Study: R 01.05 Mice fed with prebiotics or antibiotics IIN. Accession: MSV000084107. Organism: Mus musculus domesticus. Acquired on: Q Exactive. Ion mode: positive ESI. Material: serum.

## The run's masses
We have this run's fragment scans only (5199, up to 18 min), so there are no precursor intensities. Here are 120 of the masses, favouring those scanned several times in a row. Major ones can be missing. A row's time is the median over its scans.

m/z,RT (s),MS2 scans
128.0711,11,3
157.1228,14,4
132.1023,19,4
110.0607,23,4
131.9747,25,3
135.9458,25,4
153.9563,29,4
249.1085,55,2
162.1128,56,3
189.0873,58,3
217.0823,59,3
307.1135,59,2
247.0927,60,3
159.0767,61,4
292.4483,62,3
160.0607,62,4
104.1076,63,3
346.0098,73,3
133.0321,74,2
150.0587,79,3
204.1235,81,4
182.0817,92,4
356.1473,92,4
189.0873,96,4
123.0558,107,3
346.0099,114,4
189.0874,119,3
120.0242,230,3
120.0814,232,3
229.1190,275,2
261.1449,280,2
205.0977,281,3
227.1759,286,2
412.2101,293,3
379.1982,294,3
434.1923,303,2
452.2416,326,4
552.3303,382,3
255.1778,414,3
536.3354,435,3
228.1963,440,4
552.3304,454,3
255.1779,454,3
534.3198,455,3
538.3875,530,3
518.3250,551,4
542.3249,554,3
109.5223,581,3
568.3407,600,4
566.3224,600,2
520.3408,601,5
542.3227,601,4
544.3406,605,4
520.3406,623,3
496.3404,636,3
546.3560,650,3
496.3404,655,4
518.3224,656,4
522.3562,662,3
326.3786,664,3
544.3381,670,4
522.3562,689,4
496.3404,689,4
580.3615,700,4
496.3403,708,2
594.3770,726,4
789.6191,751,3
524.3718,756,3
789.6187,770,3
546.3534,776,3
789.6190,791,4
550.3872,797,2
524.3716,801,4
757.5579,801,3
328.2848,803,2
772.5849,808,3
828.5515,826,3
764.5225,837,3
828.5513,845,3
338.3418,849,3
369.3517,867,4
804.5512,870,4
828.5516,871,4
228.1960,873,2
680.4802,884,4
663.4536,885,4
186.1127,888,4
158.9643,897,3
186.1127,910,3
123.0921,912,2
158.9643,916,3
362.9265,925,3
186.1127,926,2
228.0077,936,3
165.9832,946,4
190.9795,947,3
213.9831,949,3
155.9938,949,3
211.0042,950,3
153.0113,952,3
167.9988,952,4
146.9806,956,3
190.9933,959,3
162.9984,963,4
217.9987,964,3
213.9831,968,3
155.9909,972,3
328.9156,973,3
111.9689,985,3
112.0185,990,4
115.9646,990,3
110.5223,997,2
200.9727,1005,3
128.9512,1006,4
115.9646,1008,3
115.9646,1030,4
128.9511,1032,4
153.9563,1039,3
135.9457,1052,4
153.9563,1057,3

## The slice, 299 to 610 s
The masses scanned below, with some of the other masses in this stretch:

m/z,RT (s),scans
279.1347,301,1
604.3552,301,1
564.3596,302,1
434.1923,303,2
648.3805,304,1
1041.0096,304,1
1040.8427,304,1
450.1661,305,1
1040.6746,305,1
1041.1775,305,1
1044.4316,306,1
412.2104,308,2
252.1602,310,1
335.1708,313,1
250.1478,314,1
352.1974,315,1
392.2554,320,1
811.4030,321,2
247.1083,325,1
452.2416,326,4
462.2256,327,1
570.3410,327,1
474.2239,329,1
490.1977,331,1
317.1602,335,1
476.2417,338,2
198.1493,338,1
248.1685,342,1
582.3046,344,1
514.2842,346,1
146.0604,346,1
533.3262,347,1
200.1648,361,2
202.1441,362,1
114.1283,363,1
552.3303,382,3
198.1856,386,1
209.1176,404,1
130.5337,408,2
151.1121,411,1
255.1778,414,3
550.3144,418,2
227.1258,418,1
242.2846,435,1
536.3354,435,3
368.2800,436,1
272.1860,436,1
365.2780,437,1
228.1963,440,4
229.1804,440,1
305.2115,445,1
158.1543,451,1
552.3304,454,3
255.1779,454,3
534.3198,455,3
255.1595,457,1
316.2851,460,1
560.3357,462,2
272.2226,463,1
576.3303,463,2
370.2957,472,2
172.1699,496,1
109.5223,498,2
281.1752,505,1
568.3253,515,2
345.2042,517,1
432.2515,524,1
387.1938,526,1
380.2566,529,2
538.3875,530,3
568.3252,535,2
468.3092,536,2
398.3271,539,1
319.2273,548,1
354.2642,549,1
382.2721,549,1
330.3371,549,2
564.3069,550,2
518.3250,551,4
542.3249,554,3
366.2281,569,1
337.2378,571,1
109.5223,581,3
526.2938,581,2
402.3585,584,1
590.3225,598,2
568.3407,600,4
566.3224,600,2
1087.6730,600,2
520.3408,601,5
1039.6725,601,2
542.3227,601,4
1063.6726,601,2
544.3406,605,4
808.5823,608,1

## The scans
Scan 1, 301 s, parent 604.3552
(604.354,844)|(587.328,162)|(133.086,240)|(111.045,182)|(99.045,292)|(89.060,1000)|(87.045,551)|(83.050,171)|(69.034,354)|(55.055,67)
C26H54NO14+; most likely C26H50O14 as [M+NH4]+. No structure assigned. Estimated probability 0.89.
Ranked candidates for C26H50O14 [M+NH4]+:
0.11 OCCOCCOCCOCCOCCOC1COC2C(OCCOCCOCCOCCOCCO)COC12 (in silico)
0.04 OCCOCCOCCOCCOCCOCCOC1COC2C(OCCOCCOCCOCCO)COC12 (in silico)
0.85 none of these
Fragment ions:
55.055 C4H7+
69.034 C4H5O+
83.050 C5H7O+
87.045 C4H7O2+
89.060 C4H9O2+
99.045 C5H7O2+
111.045 C6H7O2+
133.086 C6H13O3+
587.328 C26H51O14+ (NH3 lost)
604.354 C26H54NO14+ precursor

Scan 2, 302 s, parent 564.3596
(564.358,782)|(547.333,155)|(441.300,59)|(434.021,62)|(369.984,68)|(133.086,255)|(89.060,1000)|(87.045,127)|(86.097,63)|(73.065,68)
Low-mass fragments fit 89.060 C4H9O2+, 87.045 C4H7O2+, 86.097 C5H12N+, 73.065 C4H9O+. Possible markers: 89.060 (polyethylene glycol unit).

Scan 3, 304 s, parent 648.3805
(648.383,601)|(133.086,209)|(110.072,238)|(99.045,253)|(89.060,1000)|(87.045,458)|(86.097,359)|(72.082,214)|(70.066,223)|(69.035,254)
Ion formula probably C28H58NO15+. Estimated probability 0.88.
Fragment ions:
69.035 C4H5O+
87.045 C4H7O2+
89.060 C4H9O2+
99.045 C5H7O2+
133.086 C6H13O3+
648.383 C28H58NO15+ precursor

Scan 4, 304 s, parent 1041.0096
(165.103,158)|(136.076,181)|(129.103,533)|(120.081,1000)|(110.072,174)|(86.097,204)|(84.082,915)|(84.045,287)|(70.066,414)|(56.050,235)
Low-mass fragments fit 120.081 C8H10N+, 110.072 C5H8N3+, 86.097 C5H12N+, 84.082 C5H10N+, 84.045 C4H6NO+, 70.066 C4H8N+, 56.050 C3H6N+. Possible markers: 120.081 (phenylalanine immonium), 110.072 (histidine immonium), 86.097 (leucine or isoleucine immonium).

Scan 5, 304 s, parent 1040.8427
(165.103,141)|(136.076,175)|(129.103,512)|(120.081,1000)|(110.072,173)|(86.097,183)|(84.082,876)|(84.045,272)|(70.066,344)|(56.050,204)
Low-mass fragments fit 120.081 C8H10N+, 110.072 C5H8N3+, 86.097 C5H12N+, 84.082 C5H10N+, 84.045 C4H6NO+, 70.066 C4H8N+, 56.050 C3H6N+. Possible markers: 120.081 (phenylalanine immonium), 110.072 (histidine immonium), 86.097 (leucine or isoleucine immonium).

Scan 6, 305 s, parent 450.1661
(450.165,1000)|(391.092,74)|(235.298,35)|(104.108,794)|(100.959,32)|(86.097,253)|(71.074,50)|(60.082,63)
Low-mass fragments fit 104.108 C5H14NO+, 86.097 C5H12N+, 60.082 C3H10N+. Possible markers: 104.108 (choline), 86.097 (leucine or isoleucine immonium).

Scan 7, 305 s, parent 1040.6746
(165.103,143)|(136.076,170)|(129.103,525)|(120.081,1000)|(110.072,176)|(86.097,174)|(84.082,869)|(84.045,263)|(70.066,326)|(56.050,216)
Low-mass fragments fit 120.081 C8H10N+, 110.072 C5H8N3+, 86.097 C5H12N+, 84.082 C5H10N+, 84.045 C4H6NO+, 70.066 C4H8N+, 56.050 C3H6N+. Possible markers: 120.081 (phenylalanine immonium), 110.072 (histidine immonium), 86.097 (leucine or isoleucine immonium).

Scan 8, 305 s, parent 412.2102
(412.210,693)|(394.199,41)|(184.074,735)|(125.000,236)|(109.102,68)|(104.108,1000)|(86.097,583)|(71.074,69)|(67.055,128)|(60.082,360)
Tentatively the lipid LPC 9:1;O (C17H34NO8P, [M+H]+). Estimated probability 0.76.
Fragment ions:
60.082 C3H10N+
67.055 C5H7+
86.097 C5H12N+
104.108 C5H14NO+
109.102 C8H13+
125.000 C2H6O4P+
184.074 C5H15NO4P+
412.210 C17H35NO8P+ precursor

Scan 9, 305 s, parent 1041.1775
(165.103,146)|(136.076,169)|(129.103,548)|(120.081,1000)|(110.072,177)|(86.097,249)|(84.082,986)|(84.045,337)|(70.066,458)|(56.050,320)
Low-mass fragments fit 120.081 C8H10N+, 110.072 C5H8N3+, 86.097 C5H12N+, 84.082 C5H10N+, 84.045 C4H6NO+, 70.066 C4H8N+, 56.050 C3H6N+. Possible markers: 120.081 (phenylalanine immonium), 110.072 (histidine immonium), 86.097 (leucine or isoleucine immonium).

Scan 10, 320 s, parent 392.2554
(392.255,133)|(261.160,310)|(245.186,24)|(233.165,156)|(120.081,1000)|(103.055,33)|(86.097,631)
Tentatively Phe-Leu-Ile, CCC(C)C(NC(=O)C(CC(C)C)NC(=O)C(N)Cc1ccccc1)C(=O)O or a related isomer (C21H33N3O4, [M+H]+). Estimated probability 0.52.
Fragment ions:
86.097 C5H12N+
120.081 C8H10N+
233.165 C14H21N2O+
261.160 C15H21N2O2+
392.255 C21H34N3O4+ precursor

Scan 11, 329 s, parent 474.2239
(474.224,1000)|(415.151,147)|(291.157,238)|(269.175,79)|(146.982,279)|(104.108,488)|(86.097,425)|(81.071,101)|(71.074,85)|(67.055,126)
Tentatively the lipid LPC 12:2;O (C20H38NO8P, [M+Na]+). Estimated probability 0.72.
Fragment ions:
67.055 C5H7+
81.071 C6H9+
86.097 C5H12N+
104.108 C5H14NO+
146.982 C2H5NaO4P+
269.175 C15H25O4+
415.151 C17H29NaO8P+ (C3H9N lost)
474.224 C20H38NNaO8P+ precursor

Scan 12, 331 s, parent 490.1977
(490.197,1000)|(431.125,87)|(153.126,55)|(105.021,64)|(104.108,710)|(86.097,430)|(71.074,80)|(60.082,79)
Appears at about the same time as scan 11, and the two masses fit one molecule, C20H38NO8P, as [M+Na]+ there and [M+K]+ here. The ion is then C20H38KNO8P+.
Fragment ions:
60.082 C3H10N+
86.097 C5H12N+
104.108 C5H14NO+
431.125 C17H29KO8P+ (C3H9N lost)
490.197 C20H38KNO8P+ precursor

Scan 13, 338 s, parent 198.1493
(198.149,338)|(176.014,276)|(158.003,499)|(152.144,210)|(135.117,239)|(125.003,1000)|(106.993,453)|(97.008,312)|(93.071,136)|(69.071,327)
Ion formula probably C11H20NO2+. Some main peaks are unassigned, so the spectrum may be mixed.

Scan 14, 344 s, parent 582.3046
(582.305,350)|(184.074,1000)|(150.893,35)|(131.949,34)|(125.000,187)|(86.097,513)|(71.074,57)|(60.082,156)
Low-mass fragments fit 86.097 C5H12N+, 60.082 C3H10N+. Tentative formulas, best first: C31H45NNaO8+, score 0.43.

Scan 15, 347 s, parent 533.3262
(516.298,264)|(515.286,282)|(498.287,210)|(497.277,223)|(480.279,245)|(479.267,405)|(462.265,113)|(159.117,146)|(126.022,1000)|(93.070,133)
C26H49N2O7S+; most likely C26H45NO7S as [M+NH4]+. No structure assigned. Estimated probability 0.96. Likely class: Steroids and steroid derivatives.
Ranked candidates for C26H45NO7S [M+NH4]+:
0.09 CC(CCC(=O)NCCS(=O)(=O)O)C1CCC2C3(O)CCC4CC(O)CCC4(C)C3CC(O)C12C
0.07 taurohyocholic acid, CC(CCC(=O)NCCS(=O)(=O)O)C1CCC2C3C(O)C(O)C4CC(O)CCC4(C)C3CCC12C
0.03 CC(CCC(=O)NCCS(=O)(=O)O)C1CCC2(O)C3C(O)CC4CC(O)CCC4(C)C3CCC12C
0.81 none of these
Fragment ions:
93.070 C7H9+
126.022 C2H8NO3S+
159.117 C12H15+
480.279 C26H42NO5S+ (2 H2O + NH3 lost)

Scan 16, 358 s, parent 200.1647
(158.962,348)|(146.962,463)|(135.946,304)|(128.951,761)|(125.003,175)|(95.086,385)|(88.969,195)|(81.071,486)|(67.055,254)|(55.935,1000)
Ion formula probably C11H22NO2+. This spectrum alone may not be enough to confirm it. Some main peaks are unassigned, so the spectrum may be mixed.

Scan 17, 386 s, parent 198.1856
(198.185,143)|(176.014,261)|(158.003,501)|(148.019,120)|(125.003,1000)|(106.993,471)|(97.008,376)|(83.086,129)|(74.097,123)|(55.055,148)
Ion formula probably C12H24NO+. Some main peaks are unassigned, so the spectrum may be mixed.

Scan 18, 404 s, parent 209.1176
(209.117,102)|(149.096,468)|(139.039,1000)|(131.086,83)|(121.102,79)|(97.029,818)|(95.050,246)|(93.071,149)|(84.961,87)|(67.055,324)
Ion formula C12H17O3+; adduct and structure open. Estimated probability 1.00.
Fragment ions:
67.055 C5H7+
93.071 C7H9+
95.050 C6H7O+
97.029 C5H5O2+
121.102 C9H13+ (C3H4O3 lost)
131.086 C10H11+ (C2H6O3 lost)
139.039 C7H7O3+ (C5H10 lost)
149.096 C10H13O+ (C2H4O2 lost)
209.117 C12H17O3+ precursor

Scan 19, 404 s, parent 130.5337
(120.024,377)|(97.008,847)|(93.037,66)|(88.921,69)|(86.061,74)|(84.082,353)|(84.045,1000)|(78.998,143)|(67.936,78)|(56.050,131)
Unassigned.

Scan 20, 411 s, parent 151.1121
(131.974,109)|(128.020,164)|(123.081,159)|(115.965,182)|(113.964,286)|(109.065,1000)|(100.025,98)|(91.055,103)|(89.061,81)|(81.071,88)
Ion formula C10H15O+; adduct and structure open. Estimated probability 1.00. Likely class: Prenol lipids.
Ranked candidates:
0.27 2-Methyl-5-(prop-1-en-2-yl)cyclohex-3-enone, C=C(C)C1C=CC(C)C(=O)C1 as [M+H]+
0.08 4-hydroxy-2-methyl-4-propan-2-ylcyclohex-2-en-1-one, CC1=CC(O)(C(C)C)CCC1=O as [M+H-H2O]+
0.06 1s-(-)-Verbenone, CC1=CC(=O)C2CC1C2(C)C as [M+H]+
0.59 none of these
Fragment ions:
81.071 C6H9+ (C4H6O lost)
91.055 C7H7+ (C3H8O lost)
109.065 C7H9O+ (C3H6 lost)
123.081 C8H11O+ (C2H4 lost)

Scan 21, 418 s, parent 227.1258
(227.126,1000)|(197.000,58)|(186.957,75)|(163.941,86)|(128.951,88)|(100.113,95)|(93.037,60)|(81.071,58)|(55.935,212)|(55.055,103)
Ion formula probably C8H15N6O2+. Another ion of the same compound would help confirm this.

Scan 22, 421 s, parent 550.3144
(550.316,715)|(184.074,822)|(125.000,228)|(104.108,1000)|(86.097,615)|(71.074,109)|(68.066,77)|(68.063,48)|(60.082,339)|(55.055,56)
Ion formula C26H49NO9P+; adduct and structure open. Estimated probability 0.93. Likely class: Glycerophospholipids.
Fragment ions:
55.055 C4H7+
60.082 C3H10N+
86.097 C5H12N+
104.108 C5H14NO+
125.000 C2H6O4P+
184.074 C5H15NO4P+
550.316 C26H49NO9P+ precursor

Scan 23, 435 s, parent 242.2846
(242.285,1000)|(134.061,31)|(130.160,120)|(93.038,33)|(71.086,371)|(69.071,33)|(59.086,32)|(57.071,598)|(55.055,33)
Ion formula C16H36N+; adduct and structure open. Estimated probability 1.00. Likely class: Organonitrogen compounds.
Fragment ions:
55.055 C4H7+
57.071 C4H9+
59.086 C4H11+
69.071 C5H9+
71.086 C5H11+
130.160 C8H20N+
242.285 C16H36N+ precursor

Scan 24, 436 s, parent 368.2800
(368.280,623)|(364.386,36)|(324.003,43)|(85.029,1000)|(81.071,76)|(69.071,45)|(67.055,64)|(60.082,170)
Ion formula C21H38NO4+; adduct and structure open. Estimated probability 0.99.
Fragment ions:
60.082 C3H10N+
67.055 C5H7+
69.071 C5H9+
81.071 C6H9+
85.029 C4H5O2+
368.280 C21H38NO4+ precursor

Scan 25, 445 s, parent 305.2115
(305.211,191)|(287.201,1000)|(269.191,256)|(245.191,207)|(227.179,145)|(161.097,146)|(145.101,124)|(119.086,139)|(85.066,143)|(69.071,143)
C19H29O3+; most likely C19H28O3 as [M+H]+. No structure assigned. Estimated probability 0.76.
Fragment ions:
69.071 C5H9+
85.066 C5H9O+
119.086 C9H11+
145.101 C11H13+
161.097 C11H13O+
245.191 C17H25O+ (C2H4O2 lost)
269.191 C19H25O+ (2 H2O lost)
287.201 C19H27O2+ (H2O lost)
305.211 C19H29O3+ precursor

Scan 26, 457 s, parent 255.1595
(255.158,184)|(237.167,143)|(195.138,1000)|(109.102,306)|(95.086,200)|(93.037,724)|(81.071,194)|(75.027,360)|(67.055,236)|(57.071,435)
Ion formula C14H23O4+; adduct and structure open. Another ion of the same compound would help confirm this. Estimated probability 0.96.
Fragment ions:
57.071 C4H9+
67.055 C5H7+
81.071 C6H9+
95.086 C7H11+
109.102 C8H13+
195.138 C12H19O2+ (C2H4O2 lost)
255.158 C14H23O4+ precursor

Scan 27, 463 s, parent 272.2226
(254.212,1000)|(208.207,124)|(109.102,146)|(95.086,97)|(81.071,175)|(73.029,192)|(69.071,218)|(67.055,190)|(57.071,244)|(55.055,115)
Ion formula C15H30NO3+; adduct and structure open. Estimated probability 1.00.
Fragment ions:
55.055 C4H7+
57.071 C4H9+
67.055 C5H7+
69.071 C5H9+
73.029 C3H5O2+
81.071 C6H9+
95.086 C7H11+
109.102 C8H13+
208.207 C14H26N+ (CH2O2 + H2O lost)
254.212 C15H28NO2+ (H2O lost)

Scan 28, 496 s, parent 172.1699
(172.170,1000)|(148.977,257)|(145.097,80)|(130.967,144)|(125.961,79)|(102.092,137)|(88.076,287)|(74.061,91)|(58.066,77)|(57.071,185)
C10H22NO+; most likely C10H21NO as [M+H]+. No structure assigned. Estimated probability 0.90.
Ranked candidates for C10H21NO [M+H]+:
0.11 N,N-Dimethyloctanamide, CCCCCCCC(=O)N(C)C
0.05 Decanamide, CCCCCCCCCC(N)=O
0.84 none of these
Fragment ions:
57.071 C4H9+
58.066 C3H8N+
74.061 C3H8NO+ (C7H14 lost)
88.076 C4H10NO+ (C6H12 lost)
102.092 C5H12NO+ (C5H10 lost)
172.170 C10H22NO+ precursor

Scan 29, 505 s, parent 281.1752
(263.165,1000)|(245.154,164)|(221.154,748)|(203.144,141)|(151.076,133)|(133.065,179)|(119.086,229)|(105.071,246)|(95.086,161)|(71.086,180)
Ion formula C16H25O4+; adduct and structure open. Estimated probability 1.00.
Fragment ions:
71.086 C5H11+
95.086 C7H11+
105.071 C8H9+
119.086 C9H11+
133.065 C9H9O+
151.076 C9H11O2+
203.144 C14H19O+ (C2H6O3 lost)
221.154 C14H21O2+ (C2H4O2 lost)
245.154 C16H21O2+ (2 H2O lost)
263.165 C16H23O3+ (H2O lost)

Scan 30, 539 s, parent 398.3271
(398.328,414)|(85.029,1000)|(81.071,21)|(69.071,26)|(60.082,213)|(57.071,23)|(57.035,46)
Ion formula C23H44NO4+; adduct and structure open. Estimated probability 1.00. Likely class: Fatty Acyls.
Fragment ions:
57.035 C3H5O+
60.082 C3H10N+
85.029 C4H5O2+
398.328 C23H44NO4+ precursor

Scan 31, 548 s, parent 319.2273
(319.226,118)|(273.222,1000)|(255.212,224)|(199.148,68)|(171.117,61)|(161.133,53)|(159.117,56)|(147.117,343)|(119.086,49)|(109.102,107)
Ion formula C20H31O3+; adduct and structure open. Estimated probability 1.00.
Fragment ions:
109.102 C8H13+
119.086 C9H11+
147.117 C11H15+
159.117 C12H15+
161.133 C12H17+
199.148 C15H19+
255.212 C19H27+ (CH2O2 + H2O lost)
273.222 C19H29O+ (CH2O2 lost)
319.226 C20H31O3+ precursor

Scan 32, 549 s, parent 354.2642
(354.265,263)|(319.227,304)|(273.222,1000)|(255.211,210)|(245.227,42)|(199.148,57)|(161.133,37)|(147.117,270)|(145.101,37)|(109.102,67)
C20H36NO4+; most likely C20H32O4 as [M+NH4]+. No structure assigned. Estimated probability 0.97. Likely class: Prenol lipids.
Fragment ions:
109.102 C8H13+
147.117 C11H15+
245.227 C18H29+
255.211 C19H27+
273.222 C19H29O+
319.227 C20H31O3+ (H2O + NH3 lost)
354.265 C20H36NO4+ precursor

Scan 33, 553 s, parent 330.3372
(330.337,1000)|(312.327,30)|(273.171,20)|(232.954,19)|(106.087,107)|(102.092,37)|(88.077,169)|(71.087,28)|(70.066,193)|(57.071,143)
Ion formula C20H44NO2+; adduct and structure open. Estimated probability 1.00.
Fragment ions:
57.071 C4H9+
71.087 C5H11+
312.327 C20H42NO+ (H2O lost)
330.337 C20H44NO2+ precursor

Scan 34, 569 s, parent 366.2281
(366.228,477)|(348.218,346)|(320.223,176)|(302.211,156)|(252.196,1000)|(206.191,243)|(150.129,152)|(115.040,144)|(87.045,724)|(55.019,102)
C20H32NO5+; most likely C20H31NO5 as [M+H]+. No structure assigned. Estimated probability 0.98.
Fragment ions:
55.019 C3H3O+
87.045 C4H7O2+
115.040 C5H7O3+
150.129 C10H16N+
206.191 C14H24N+
252.196 C15H26NO2+
320.223 C19H30NO3+ (CH2O2 lost)
348.218 C20H30NO4+ (H2O lost)
366.228 C20H32NO5+ precursor

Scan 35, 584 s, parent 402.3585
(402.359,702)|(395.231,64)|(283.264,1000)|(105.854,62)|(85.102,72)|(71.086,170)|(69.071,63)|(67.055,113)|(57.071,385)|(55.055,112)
Ion formula C23H48NO4+; adduct and structure open. Estimated probability 0.99.
Fragment ions:
55.055 C4H7+
57.071 C4H9+
67.055 C5H7+
69.071 C5H9+
71.086 C5H11+
85.102 C6H13+
283.264 C18H35O2+
402.359 C23H48NO4+ precursor

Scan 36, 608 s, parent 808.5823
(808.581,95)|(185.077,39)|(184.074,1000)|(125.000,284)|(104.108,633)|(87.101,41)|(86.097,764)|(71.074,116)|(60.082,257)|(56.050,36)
Ion formula C44H84NNaO8P+; adduct and structure open. Estimated probability 0.96. Likely class: Glycerophospholipids. Another ion of the same compound would help confirm this.
Fragment ions:
60.082 C3H10N+
86.097 C5H12N+
104.108 C5H14NO+
808.581 C44H84NNaO8P+ precursor

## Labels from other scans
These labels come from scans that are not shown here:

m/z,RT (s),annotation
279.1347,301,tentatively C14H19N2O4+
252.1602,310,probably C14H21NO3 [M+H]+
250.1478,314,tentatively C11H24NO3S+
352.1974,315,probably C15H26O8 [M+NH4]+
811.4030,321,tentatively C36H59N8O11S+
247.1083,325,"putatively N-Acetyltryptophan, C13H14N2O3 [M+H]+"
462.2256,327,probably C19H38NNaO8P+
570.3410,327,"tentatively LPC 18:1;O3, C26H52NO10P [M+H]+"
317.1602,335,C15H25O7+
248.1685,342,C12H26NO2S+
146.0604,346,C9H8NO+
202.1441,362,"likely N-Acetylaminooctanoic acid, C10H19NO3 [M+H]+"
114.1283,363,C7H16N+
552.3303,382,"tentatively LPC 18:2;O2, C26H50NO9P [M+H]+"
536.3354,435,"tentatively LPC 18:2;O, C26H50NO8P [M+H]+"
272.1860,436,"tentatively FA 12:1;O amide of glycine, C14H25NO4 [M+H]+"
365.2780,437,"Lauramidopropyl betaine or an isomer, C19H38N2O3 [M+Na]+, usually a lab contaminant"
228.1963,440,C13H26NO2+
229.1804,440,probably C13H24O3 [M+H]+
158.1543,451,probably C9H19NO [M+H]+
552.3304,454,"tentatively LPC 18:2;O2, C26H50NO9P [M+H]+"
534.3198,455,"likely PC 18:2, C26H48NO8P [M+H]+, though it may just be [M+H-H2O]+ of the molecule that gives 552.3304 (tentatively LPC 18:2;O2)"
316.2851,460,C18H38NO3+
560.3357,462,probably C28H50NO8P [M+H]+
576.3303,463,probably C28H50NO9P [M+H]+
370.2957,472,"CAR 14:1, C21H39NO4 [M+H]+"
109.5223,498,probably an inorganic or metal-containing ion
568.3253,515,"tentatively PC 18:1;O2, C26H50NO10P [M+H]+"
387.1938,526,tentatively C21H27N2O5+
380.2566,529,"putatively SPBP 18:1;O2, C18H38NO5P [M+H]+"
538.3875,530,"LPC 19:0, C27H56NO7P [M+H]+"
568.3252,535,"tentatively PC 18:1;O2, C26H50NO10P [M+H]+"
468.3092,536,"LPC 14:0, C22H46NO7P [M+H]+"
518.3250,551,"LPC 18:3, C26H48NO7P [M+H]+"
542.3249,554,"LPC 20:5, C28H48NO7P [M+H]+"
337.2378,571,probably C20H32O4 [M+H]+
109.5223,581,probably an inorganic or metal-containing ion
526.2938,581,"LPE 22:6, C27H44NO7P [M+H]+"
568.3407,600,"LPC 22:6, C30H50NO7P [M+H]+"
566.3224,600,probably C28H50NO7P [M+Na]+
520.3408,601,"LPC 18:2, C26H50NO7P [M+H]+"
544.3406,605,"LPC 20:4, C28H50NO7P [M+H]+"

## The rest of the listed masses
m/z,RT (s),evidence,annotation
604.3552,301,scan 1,probably C26H50O14 [M+NH4]+
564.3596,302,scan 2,unassigned
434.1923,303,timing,probably [M+Na]+ of the molecule that gives 412.2104 (tentatively LPC 9:1;O)
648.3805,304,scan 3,tentatively C28H58NO15+
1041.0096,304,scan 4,unassigned
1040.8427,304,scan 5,unassigned
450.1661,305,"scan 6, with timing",probably [M+K]+ of the molecule that gives 412.2104 (tentatively LPC 9:1;O)
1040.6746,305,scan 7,unassigned
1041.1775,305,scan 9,unassigned
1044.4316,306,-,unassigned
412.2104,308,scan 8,"tentatively LPC 9:1;O, C17H34NO8P [M+H]+"
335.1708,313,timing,probably [M+H]+ of the molecule that gives 352.1974 (C15H26O8)
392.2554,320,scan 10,"tentatively Phe-Leu-Ile or an isomer, C21H33N3O4 [M+H]+"
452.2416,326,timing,probably [M+H]+ of the molecule that gives 474.2239 (tentatively LPC 12:2;O)
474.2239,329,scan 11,"tentatively LPC 12:2;O, C20H38NO8P [M+Na]+"
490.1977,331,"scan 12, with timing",probably [M+K]+ of the molecule that gives 474.2239 (tentatively LPC 12:2;O)
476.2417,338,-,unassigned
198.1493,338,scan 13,tentatively C11H20NO2+ (the spectrum may be mixed)
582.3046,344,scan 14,unassigned
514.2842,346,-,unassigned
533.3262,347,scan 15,probably C26H45NO7S [M+NH4]+
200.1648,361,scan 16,tentatively C11H22NO2+ (the spectrum may be mixed)
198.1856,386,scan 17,tentatively C12H24NO+ (the spectrum may be mixed)
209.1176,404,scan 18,C12H17O3+
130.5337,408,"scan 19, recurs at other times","unassigned (perhaps background, or a peak's tail)"
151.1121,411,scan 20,C10H15O+
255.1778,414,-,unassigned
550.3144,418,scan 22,C26H49NO9P+
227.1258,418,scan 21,tentatively C8H15N6O2+
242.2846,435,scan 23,C16H36N+
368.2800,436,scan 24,C21H38NO4+
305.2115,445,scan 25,probably C19H28O3 [M+H]+
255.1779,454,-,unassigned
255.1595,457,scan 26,probably C14H23O4+
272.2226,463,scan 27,C15H30NO3+
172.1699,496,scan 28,probably C10H21NO [M+H]+
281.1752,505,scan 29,C16H25O4+
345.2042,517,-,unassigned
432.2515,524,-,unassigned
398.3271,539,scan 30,C23H44NO4+
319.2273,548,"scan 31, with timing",probably [M+H-H2O]+ of the molecule that gives 354.2642 (C20H32O4)
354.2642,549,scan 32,probably C20H32O4 [M+NH4]+
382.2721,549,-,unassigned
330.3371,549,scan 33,C20H44NO2+
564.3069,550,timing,probably [M+Na]+ of the molecule that gives 542.3249 (LPC 20:5)
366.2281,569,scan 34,probably C20H31NO5 [M+H]+
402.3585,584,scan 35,C23H48NO4+
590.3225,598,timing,probably [M+Na]+ of the molecule that gives 568.3407 (LPC 22:6)
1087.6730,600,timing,probably [2M+H]+ of the molecule that gives 544.3406 (LPC 20:4)
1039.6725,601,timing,probably [2M+H]+ of the molecule that gives 520.3408 (LPC 18:2)
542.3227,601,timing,probably [M+Na]+ of the molecule that gives 520.3408 (LPC 18:2)
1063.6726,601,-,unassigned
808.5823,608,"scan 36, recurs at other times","probably C44H84NNaO8P+ (perhaps background, or a peak's tail)"

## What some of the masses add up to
- At 308 s, 3 masses probably come from one molecule, tentatively LPC 9:1;O (C17H34NO8P): 412.2104 [M+H]+, 434.1923 [M+Na]+ and 450.1661 [M+K]+.
- At 315 s, 2 masses probably come from one molecule, C15H26O8: 352.1974 [M+NH4]+ and 335.1708 [M+H]+.
- At 329 s, 3 masses probably come from one molecule, tentatively LPC 12:2;O (C20H38NO8P): 474.2239 [M+Na]+, 452.2416 [M+H]+ and 490.1977 [M+K]+.
- At 549 s, 2 masses probably come from one molecule, C20H32O4: 354.2642 [M+NH4]+ and 319.2273 [M+H-H2O]+.
- At 554 s, 2 masses probably come from one molecule, LPC 20:5 (C28H48NO7P): 542.3249 [M+H]+ and 564.3069 [M+Na]+.
- At 600 s, 2 masses probably come from one molecule, LPC 22:6 (C30H50NO7P): 568.3407 [M+H]+ and 590.3225 [M+Na]+.
- At 601 s, 3 masses probably come from one molecule, LPC 18:2 (C26H50NO7P): 520.3408 [M+H]+, 542.3227 [M+Na]+ and 1039.6725 [2M+H]+.
- At 605 s, 2 masses probably come from one molecule, LPC 20:4 (C28H50NO7P): 544.3406 [M+H]+ and 1087.6730 [2M+H]+.